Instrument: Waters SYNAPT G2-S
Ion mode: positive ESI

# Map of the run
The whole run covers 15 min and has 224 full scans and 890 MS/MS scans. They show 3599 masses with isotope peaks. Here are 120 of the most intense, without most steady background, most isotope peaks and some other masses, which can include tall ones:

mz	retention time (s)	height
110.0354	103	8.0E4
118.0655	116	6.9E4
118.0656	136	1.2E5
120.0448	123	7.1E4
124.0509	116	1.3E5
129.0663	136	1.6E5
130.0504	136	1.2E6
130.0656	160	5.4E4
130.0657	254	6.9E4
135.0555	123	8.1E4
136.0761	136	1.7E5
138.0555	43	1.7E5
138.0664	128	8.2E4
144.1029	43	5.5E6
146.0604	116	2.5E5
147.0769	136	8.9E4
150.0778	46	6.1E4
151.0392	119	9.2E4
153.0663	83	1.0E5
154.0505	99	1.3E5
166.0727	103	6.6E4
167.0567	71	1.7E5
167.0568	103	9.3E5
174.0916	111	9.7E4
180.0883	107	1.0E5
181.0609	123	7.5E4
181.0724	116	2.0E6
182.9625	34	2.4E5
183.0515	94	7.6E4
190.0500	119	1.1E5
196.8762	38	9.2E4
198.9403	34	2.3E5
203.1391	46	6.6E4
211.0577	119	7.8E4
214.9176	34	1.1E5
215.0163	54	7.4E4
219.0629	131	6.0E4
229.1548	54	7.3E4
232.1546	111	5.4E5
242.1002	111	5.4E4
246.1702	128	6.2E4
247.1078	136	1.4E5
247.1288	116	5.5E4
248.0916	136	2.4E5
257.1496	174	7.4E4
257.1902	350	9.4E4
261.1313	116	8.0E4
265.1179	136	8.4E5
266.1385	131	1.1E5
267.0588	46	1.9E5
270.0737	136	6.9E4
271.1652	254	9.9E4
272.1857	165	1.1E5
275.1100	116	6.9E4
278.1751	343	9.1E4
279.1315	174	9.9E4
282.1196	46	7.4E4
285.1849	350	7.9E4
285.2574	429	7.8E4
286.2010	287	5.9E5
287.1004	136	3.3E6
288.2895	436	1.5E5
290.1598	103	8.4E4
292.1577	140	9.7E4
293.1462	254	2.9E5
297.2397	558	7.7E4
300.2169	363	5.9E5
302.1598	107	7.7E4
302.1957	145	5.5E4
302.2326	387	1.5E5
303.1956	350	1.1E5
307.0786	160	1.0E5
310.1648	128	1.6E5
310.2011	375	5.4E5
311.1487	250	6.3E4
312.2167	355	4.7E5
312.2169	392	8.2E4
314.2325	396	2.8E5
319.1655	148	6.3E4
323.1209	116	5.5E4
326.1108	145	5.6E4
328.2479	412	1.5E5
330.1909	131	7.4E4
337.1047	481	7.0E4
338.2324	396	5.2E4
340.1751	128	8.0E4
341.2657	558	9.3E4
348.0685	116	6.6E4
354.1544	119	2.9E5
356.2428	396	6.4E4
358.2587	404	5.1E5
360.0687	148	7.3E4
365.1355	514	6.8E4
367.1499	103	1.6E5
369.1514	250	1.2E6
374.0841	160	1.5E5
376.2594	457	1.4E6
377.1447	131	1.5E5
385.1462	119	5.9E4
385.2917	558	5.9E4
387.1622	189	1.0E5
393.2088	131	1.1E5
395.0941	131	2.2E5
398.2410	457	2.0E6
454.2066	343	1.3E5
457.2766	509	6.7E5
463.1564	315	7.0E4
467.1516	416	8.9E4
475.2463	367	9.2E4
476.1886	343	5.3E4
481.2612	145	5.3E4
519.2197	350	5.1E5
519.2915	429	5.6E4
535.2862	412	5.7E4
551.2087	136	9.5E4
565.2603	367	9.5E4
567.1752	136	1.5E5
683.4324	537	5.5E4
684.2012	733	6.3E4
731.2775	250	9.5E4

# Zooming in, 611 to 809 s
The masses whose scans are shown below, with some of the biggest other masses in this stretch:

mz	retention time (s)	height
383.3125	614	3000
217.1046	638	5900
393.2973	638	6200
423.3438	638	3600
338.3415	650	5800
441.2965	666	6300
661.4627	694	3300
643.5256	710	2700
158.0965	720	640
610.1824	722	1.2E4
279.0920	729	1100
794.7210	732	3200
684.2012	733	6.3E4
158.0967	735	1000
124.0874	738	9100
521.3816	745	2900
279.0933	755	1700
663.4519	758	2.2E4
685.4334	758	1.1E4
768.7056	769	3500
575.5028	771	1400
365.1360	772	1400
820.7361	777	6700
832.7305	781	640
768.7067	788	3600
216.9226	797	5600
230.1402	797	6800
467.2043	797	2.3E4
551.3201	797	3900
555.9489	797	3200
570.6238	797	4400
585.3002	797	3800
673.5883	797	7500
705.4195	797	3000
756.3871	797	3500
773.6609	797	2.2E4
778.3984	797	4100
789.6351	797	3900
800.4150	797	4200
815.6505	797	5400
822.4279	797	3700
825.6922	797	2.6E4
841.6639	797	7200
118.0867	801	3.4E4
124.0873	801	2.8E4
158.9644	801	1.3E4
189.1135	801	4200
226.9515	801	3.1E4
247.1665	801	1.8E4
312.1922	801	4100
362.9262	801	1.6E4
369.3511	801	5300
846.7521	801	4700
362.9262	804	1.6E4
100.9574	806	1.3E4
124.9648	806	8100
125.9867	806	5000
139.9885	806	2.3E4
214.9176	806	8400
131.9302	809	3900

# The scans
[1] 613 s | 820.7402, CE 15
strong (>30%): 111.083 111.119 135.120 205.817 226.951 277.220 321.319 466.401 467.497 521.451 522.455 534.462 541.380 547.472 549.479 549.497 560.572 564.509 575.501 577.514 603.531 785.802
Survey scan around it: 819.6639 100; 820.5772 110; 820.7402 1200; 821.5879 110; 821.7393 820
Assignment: Tentative composition C51H98NO6+.

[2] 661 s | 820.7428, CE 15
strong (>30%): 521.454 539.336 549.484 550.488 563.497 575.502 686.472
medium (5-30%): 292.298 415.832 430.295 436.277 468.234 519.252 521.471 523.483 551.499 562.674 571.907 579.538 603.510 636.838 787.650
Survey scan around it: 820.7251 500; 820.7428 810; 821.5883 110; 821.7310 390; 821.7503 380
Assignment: Tentative composition C51H98NO6+. The spectrum may be mixed.

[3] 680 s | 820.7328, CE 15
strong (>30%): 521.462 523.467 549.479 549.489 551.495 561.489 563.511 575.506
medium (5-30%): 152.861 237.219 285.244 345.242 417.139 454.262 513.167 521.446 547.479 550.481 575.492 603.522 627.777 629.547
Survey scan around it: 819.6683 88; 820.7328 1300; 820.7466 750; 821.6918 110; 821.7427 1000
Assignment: Tentative composition C51H98NO6+. (p = 0.75) Likely class: Glycerolipids. The spectrum may be mixed.
Peaks: 575.506: C37H67O4+; 561.489: C36H65O4+; 550.481: C34H64NO4+; 549.489: C35H65O4+; 345.242: C22H33O3+; 285.244: C17H33O3+

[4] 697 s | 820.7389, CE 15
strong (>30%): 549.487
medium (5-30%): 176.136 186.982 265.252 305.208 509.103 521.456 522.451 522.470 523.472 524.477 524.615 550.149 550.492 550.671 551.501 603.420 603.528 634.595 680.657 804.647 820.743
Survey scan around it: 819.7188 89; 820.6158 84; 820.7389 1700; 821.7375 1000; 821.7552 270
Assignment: [M+NH4]+ of TG 48:2, C51H94O6 (rule-based lipid annotation).
Peaks: 820.743: C51H98NO6+ precursor; 680.657: C43H86NO4+; 551.501: C35H67O4+; 549.487: C35H65O4+; 523.472: C33H63O4+; 522.451: C32H60NO4+; 521.456: C33H61O4+; 265.252: C18H33O+

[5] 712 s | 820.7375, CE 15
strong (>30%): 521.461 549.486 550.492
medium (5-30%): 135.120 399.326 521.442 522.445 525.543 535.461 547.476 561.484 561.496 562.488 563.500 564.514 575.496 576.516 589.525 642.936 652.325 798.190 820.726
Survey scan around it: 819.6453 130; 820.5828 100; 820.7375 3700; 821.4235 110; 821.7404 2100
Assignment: [M+NH4]+ of TG 48:2, C51H94O6 (rule-based lipid annotation).
Peaks: 576.516: C33H70NO6+; 563.500: C36H67O4+; 562.488: C35H64NO4+; 561.484: C36H65O4+; 549.486: C35H65O4+; 547.476: C35H63O4+; 525.543: C38H69+; 521.461: C33H61O4+; 399.326: C27H43O2+

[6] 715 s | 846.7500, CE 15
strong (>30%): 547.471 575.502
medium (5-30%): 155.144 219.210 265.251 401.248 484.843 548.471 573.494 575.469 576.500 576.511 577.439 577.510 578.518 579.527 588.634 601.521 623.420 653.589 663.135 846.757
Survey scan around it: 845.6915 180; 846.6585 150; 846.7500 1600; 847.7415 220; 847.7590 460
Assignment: triacylglycerol; TG 50:3; C53H96O6; [M+NH4]+.
Peaks: 846.757: C53H100NO6+ precursor; 601.521: C39H69O4+; 578.518: C36H68NO4+; 576.500: C36H66NO4+; 575.502: C37H67O4+; 575.469: C36H63O5+; 547.471: C35H63O4+; 265.251: C18H33O+; 219.210: C16H27+; 155.144: C10H19O+

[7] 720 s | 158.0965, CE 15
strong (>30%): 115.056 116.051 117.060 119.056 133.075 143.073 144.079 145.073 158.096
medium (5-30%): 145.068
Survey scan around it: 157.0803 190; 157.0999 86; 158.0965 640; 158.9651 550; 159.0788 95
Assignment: Tentative composition C11H12N+. Much of the strong signal is not assigned to this ion.

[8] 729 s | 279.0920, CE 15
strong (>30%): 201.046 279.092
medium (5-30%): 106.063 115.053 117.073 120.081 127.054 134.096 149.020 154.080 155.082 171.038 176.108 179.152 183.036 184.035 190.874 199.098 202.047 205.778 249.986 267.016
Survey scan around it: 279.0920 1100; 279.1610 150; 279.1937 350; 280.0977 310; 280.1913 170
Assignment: Mass differences fit C6H6 to 201.046. Fragments with one fitting formula: 127.054 C10H7+, 120.081 C8H10N+.

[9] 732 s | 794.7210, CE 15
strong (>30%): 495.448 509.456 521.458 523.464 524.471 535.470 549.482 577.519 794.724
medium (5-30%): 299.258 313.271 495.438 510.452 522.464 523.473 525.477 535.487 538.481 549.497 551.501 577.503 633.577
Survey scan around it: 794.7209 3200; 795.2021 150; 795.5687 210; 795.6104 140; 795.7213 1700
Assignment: Tentative composition C49H96NO6+. (p = 0.90).
Peaks: 794.724: C49H96NO6+ precursor; 633.577: C41H77O4+; 577.519: C37H69O4+; 551.501: C35H67O4+; 538.481: C33H64NO4+; 535.470: C34H63O4+; 524.471: C32H62NO4+; 523.473: C33H63O4+; 521.458: C33H61O4+; 510.452: C31H60NO4+; 509.456: C32H61O4+; 495.438: C31H59O4+; 313.271: C19H37O3+; 299.258: C18H35O3+

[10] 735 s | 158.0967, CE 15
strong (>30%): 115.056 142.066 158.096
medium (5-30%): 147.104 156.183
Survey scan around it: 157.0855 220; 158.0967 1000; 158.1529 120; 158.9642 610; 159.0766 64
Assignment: Ion C11H12N+, likely [M+H]+ of C11H11N; structure open. (p = 0.71).
Possible structures for C11H11N [M+H]+ (probability): 2,4-dimethylquinoline, Cc1cc(C)c2ccccc2n1 (0.38); none of these (0.62)
Peaks: 158.096: C11H12N+ precursor; 142.066: C10H8N+; 115.056: C9H7+

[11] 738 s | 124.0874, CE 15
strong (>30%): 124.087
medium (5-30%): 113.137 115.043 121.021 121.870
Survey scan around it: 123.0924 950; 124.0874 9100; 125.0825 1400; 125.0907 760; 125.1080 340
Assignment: Tentative composition C6H10N3+. This scan alone may not settle the call.

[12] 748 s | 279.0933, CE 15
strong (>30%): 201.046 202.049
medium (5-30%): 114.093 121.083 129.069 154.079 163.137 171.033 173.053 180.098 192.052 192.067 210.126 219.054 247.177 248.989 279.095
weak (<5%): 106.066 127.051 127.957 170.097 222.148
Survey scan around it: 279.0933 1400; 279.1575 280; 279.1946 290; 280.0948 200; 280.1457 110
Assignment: Triphenylphosphine oxide, O=P(c1ccccc1)(c1ccccc1)c1ccccc1; C18H15OP, [M+H]+. No standard was run. This scan alone may not settle the call. (p = 0.93).
Possible structures for C18H15OP [M+H]+ (probability): Triphenylphosphine oxide, O=P(c1ccccc1)(c1ccccc1)c1ccccc1 (0.93); none of these (0.07)
Peaks: 279.095: C18H16OP+ precursor; 201.046: C12H10OP+ (piece *P(=O)(c1ccccc1)c1ccccc1)

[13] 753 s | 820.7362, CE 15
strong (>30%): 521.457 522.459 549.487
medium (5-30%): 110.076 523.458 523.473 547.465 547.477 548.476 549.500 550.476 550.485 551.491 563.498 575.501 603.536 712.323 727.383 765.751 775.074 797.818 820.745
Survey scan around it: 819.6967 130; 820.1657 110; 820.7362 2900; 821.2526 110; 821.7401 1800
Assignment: The ion is C51H98NO6+. (p = 0.90).
Peaks: 820.745: C51H98NO6+ precursor; 603.536: C39H71O4+; 575.501: C37H67O4+; 550.485: C34H64NO4+; 549.487: C35H65O4+; 547.477: C35H63O4+; 523.473: C33H63O4+; 521.457: C33H61O4+

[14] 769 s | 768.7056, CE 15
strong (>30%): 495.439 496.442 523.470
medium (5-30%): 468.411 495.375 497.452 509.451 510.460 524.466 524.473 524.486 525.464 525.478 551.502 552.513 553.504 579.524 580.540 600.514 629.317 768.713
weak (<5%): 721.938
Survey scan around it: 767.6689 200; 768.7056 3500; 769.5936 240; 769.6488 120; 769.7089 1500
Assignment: Level 3: TG 44:0 | C47H90O6 | [M+NH4]+.
Peaks: 768.713: C47H94NO6+ precursor; 551.502: C35H67O4+; 524.466: C32H62NO4+; 523.470: C33H63O4+; 495.439: C31H59O4+

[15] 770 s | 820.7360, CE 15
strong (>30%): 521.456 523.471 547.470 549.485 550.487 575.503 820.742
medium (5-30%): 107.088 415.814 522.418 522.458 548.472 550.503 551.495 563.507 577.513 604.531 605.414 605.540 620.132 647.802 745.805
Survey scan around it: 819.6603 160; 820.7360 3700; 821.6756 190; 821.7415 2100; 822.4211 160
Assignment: The ion is C51H98NO6+. (p = 0.99).
Peaks: 820.742: C51H98NO6+ precursor; 604.531: C38H70NO4+; 575.503: C37H67O4+; 563.507: C36H67O4+; 549.485: C35H65O4+; 547.470: C35H63O4+; 523.471: C33H63O4+; 522.418: C31H56NO5+; 521.456: C33H61O4+

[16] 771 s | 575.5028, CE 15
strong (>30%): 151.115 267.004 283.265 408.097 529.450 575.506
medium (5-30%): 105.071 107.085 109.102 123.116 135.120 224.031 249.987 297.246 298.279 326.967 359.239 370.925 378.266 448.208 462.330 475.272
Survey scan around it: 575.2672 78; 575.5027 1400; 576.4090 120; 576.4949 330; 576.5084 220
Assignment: Fragments with one fitting formula: 109.102 C8H13+, 107.085 C8H11+, 105.071 C8H9+.

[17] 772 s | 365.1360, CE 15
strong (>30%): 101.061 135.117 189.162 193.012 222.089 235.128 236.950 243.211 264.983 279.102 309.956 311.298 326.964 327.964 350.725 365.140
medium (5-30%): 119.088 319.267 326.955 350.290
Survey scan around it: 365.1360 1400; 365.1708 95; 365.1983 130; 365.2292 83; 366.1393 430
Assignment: Fragments with one fitting formula: 135.117 C10H15+, 101.061 C5H9O2+.

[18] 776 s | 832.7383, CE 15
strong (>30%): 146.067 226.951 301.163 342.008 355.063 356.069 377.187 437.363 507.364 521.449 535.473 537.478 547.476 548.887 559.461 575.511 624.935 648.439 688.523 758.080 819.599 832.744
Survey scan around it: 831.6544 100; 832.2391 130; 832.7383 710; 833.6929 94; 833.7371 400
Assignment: Tentative composition C52H98NO6+. The spectrum may be mixed.

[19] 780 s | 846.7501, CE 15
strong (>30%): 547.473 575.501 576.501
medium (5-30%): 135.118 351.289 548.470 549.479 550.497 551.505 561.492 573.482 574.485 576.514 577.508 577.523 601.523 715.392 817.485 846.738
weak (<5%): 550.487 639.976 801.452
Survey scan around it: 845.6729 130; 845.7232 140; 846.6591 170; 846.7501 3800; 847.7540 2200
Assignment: Tentative composition C53H100NO6+. (p = 0.82).
Peaks: 601.523: C39H69O4+; 577.523: C37H69O4+; 576.501: C36H66NO4+; 575.501: C37H67O4+; 561.492: C36H65O4+; 551.505: C35H67O4+; 550.487: C34H64NO4+; 548.470: C34H62NO4+; 547.473: C35H63O4+; 351.289: C22H39O3+; 135.118: C10H15+

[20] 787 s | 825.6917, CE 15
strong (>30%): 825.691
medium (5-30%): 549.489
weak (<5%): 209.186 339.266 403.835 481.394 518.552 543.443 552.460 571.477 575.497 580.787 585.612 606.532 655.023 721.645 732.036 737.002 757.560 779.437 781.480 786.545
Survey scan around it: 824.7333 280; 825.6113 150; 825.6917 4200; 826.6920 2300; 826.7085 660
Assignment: Tentative composition C51H94NaO6+. Another ion of the same compound would help confirm this.

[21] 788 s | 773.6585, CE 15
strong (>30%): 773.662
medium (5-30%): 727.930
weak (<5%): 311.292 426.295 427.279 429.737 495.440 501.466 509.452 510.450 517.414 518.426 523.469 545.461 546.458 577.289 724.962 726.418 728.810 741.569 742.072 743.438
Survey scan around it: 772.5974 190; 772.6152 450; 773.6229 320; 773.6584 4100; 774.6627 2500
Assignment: Tentative composition C47H90NaO6+. Another ion of the same compound would help confirm this.

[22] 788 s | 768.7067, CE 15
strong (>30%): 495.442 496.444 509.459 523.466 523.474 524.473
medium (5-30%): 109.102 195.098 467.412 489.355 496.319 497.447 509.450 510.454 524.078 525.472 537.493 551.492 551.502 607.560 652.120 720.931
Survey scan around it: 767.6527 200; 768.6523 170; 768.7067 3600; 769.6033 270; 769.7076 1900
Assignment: [M+NH4]+ of TG 44:0, C47H90O6 (rule-based lipid annotation).
Peaks: 551.502: C35H67O4+; 537.493: C34H65O4+; 523.474: C33H63O4+; 510.454: C31H60NO4+; 509.459: C32H61O4+; 495.442: C31H59O4+; 467.412: C29H55O4+; 109.102: C8H13+

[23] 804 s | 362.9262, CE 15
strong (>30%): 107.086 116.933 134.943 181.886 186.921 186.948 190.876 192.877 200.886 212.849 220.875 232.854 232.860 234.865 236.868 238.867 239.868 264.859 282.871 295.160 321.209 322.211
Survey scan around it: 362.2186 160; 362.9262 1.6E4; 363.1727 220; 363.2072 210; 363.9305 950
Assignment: Fragments with one fitting formula: 107.086 C8H11+.

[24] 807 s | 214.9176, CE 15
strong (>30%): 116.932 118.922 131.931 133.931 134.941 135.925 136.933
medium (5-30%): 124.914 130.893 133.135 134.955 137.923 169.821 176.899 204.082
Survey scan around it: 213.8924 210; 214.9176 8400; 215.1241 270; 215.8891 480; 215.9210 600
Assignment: Reads as inorganic or metal-containing ion. This scan alone may not settle the call. (p = 0.78)

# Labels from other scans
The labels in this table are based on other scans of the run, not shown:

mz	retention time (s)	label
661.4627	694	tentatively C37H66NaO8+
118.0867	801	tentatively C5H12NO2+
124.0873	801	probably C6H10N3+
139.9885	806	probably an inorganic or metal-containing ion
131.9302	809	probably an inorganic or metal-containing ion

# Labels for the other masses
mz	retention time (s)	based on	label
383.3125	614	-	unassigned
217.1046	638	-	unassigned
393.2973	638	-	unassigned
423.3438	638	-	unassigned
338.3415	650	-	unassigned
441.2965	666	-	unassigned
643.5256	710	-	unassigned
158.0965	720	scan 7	tentatively C11H12N+ (the spectrum may be mixed)
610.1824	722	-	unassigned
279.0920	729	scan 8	unassigned
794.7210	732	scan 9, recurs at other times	tentatively C49H96NO6+ (perhaps background, or a peak's tail)
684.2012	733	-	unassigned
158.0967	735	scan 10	probably C11H11N [M+H]+
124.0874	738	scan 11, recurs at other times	tentatively C6H10N3+ (perhaps background, or a peak's tail)
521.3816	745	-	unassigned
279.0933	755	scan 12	likely Triphenylphosphine oxide, C18H15OP [M+H]+, usually a lab contaminant
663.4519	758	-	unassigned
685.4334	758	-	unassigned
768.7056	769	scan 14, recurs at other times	TG 44:0, C47H90O6 [M+NH4]+ (perhaps background, or a peak's tail)
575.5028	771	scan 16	unassigned
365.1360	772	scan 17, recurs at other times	unassigned (perhaps background, or a peak's tail)
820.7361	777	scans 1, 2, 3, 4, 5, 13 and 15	TG 48:2, C51H94O6 [M+NH4]+
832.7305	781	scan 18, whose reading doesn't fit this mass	unassigned
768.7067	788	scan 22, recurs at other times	TG 44:0, C47H90O6 [M+NH4]+ (perhaps background, or a peak's tail)
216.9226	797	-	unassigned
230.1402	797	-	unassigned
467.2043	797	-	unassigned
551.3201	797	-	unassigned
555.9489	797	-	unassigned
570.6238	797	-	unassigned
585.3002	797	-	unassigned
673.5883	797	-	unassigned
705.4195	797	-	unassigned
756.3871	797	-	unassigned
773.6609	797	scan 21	tentatively C47H90NaO6+
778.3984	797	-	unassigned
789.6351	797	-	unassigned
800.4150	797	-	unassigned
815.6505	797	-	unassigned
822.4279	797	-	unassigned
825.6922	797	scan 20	tentatively C51H94NaO6+
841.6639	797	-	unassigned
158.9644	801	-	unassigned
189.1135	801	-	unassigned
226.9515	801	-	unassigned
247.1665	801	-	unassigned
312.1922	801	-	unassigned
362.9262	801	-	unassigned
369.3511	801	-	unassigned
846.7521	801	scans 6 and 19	TG 50:3, C53H96O6 [M+NH4]+
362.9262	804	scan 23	unassigned
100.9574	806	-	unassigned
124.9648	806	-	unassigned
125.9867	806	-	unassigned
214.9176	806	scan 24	probably an inorganic or metal-containing ion